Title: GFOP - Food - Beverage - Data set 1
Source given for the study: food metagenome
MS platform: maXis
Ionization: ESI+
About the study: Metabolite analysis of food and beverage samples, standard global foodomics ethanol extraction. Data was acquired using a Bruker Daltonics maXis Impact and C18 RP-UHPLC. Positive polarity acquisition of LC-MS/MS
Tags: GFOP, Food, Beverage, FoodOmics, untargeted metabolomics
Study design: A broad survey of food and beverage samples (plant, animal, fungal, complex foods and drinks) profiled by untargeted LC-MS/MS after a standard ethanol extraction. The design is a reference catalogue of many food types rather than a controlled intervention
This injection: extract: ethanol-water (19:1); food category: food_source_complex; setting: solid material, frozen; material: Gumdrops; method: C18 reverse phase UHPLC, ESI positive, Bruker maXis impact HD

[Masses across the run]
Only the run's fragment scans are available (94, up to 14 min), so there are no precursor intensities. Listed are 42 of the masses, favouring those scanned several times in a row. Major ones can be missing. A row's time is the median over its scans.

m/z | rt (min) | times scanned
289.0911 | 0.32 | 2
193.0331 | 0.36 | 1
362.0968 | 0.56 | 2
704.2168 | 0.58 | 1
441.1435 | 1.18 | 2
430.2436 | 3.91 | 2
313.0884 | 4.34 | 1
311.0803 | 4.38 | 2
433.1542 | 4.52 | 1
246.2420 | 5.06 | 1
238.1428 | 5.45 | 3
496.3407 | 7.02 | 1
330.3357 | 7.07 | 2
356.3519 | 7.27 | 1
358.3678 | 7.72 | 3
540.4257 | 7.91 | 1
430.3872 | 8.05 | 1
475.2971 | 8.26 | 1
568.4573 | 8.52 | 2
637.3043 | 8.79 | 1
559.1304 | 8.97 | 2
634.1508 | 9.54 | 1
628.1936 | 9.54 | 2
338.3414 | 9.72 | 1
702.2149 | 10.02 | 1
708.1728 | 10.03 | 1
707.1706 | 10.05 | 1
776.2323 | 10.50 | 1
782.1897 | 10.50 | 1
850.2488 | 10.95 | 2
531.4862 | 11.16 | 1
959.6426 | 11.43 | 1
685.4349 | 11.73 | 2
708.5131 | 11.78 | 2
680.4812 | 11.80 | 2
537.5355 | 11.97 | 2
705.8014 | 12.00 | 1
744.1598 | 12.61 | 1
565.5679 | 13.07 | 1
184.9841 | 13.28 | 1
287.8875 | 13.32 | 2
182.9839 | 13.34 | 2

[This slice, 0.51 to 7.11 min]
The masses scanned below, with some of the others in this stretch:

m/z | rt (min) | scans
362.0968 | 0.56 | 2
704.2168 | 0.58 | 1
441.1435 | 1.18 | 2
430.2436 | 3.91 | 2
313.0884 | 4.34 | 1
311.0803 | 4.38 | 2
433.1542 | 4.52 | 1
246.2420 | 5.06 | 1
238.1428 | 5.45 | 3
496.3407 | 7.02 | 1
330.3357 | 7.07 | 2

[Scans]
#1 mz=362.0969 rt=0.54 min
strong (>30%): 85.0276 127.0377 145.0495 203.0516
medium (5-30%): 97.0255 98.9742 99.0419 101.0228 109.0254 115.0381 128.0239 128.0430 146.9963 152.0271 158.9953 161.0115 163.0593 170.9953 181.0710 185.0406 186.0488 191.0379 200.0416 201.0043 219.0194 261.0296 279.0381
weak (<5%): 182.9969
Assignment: Fragments with one fitting formula: 127.0377 C6H7O3+, 115.0381 C5H7O3+, 101.0228 C4H5O3+, 85.0276 C4H5O2+.

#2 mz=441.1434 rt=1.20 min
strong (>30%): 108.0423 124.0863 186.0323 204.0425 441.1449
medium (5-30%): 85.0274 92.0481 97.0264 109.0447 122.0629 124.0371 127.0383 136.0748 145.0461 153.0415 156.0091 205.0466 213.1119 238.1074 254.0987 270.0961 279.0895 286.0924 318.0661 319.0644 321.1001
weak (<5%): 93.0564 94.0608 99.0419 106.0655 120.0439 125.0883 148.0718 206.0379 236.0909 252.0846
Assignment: Fragments with one fitting formula: 136.0748 C8H10NO+, 127.0383 C6H7O3+, 92.0481 C6H6N+, 85.0274 C4H5O2+. Ranked ion formulas (unconfirmed): C18H25N4O7S+, score 0.17.

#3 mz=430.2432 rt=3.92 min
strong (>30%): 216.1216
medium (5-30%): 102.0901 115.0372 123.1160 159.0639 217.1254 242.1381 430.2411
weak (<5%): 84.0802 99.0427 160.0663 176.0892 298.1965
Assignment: [M+H]+ of C21H35NO8, probably COC(=O)CCC(=O)OCCN1C(C)(C)CC(OC(=O)CCC(=O)OC)CC1(C)C. Likely class: Carboxylic acids and derivatives.
Structure candidates for C21H35NO8 [M+H]+, most likely first: COC(=O)CCC(=O)OCCN1C(C)(C)CC(OC(=O)CCC(=O)OC)CC1(C)C: 78%; not listed: 22%
Peak assignments: 430.2411 precursor; 216.1216 C10H18NO4+; 176.0892 C7H14NO4+; 159.0639 C7H11O4+; 123.1160 C9H15+; 115.0372 C5H7O3+; 102.0901 C5H12NO+

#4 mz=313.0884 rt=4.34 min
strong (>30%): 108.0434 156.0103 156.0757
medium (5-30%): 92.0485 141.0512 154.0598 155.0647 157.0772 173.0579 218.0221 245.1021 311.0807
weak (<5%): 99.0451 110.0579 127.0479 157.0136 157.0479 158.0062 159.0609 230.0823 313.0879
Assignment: Fragments with one fitting formula: 108.0434 C6H6NO+, 92.0485 C6H6N+.

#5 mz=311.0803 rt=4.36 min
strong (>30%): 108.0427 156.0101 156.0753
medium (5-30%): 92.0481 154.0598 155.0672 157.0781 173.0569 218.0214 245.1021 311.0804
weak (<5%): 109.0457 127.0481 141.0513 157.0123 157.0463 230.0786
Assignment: [M+H]+ of C12H14N4O4S, probably Sulfadimethoxine, COc1cc(NS(=O)(=O)c2ccc(N)cc2)nc(OC)n1. Likely class: Benzene and substituted derivatives.
Structure candidates for C12H14N4O4S [M+H]+, most likely first: Sulfadimethoxine, COc1cc(NS(=O)(=O)c2ccc(N)cc2)nc(OC)n1: 79%; sulphamoprine, COc1cc(OC)nc(NS(=O)(=O)c2ccc(N)cc2)n1: 9%; Sulfadoxine, COc1ncnc(NS(=O)(=O)c2ccc(N)cc2)c1OC: 5%; not listed: 7%
Peak assignments: 311.0804 precursor; 218.0214 C6H8N3O4S+ loss of C6H7N; 156.0753 C6H10N3O2+ loss of C6H5NO2S; 156.0101 C6H6NO2S+ loss of C6H9N3O2; 154.0598 C6H8N3O2+ loss of C6H7NO2S; 108.0427 C6H6NO+; 92.0481 C6H6N+

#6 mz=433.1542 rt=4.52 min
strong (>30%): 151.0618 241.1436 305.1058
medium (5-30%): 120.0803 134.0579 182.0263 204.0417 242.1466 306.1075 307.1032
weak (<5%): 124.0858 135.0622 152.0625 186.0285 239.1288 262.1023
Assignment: Fragments with one fitting formula: 120.0803 C8H10N+. Ranked ion formulas (unconfirmed): C20H25N4O5S+, score 0.38.

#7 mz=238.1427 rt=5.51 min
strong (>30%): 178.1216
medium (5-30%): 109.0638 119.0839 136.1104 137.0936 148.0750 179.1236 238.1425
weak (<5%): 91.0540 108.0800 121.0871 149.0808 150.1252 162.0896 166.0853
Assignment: C13H20NO3+; most likely C13H19NO3 as [M+H]+. No structure assigned.
Peak assignments: 238.1425 precursor; 178.1216 C11H16NO+ loss of C2H4O2; 148.0750 C9H10NO+ loss of C4H10O2; 137.0936 C9H13O+ loss of C4H7NO2; 136.1104 C9H14N+ loss of C4H6O3; 119.0839 C9H11+ loss of C4H9NO3; 109.0638 C7H9O+ loss of C6H11NO2

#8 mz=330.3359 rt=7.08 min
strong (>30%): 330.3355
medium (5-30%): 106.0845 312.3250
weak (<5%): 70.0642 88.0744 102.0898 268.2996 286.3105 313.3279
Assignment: Fragments with one fitting formula: 106.0845 C4H12NO2+, 88.0744 C4H10NO+, 70.0642 C4H8N+.

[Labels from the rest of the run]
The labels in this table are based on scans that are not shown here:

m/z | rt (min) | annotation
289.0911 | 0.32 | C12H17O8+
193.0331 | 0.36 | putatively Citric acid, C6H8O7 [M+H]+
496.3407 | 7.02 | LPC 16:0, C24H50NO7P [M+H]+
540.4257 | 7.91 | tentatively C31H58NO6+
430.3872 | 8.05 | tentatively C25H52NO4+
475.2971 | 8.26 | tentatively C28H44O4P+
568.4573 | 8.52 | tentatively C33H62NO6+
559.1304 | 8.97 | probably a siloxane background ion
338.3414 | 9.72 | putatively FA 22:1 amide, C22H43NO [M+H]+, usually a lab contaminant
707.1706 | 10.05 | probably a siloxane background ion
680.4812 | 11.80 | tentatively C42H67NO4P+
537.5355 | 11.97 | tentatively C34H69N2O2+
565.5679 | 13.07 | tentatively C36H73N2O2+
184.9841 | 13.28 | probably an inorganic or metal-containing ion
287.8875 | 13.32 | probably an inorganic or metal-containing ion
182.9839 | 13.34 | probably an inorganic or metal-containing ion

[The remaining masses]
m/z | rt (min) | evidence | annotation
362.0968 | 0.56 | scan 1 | unknown
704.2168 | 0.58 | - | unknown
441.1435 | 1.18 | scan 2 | unknown
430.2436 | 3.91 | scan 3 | likely COC(=O)CCC(=O)OCCN1C(C)(C)CC(OC(=O)CCC(=O)OC)CC1(C)C, C21H35NO8 [M+H]+, usually a lab contaminant
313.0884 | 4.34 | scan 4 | unknown
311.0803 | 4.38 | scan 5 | likely Sulfadimethoxine, C12H14N4O4S [M+H]+, often an added standard
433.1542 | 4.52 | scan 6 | unknown
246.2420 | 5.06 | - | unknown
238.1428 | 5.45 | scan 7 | probably C13H19NO3 [M+H]+
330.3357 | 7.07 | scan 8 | unknown
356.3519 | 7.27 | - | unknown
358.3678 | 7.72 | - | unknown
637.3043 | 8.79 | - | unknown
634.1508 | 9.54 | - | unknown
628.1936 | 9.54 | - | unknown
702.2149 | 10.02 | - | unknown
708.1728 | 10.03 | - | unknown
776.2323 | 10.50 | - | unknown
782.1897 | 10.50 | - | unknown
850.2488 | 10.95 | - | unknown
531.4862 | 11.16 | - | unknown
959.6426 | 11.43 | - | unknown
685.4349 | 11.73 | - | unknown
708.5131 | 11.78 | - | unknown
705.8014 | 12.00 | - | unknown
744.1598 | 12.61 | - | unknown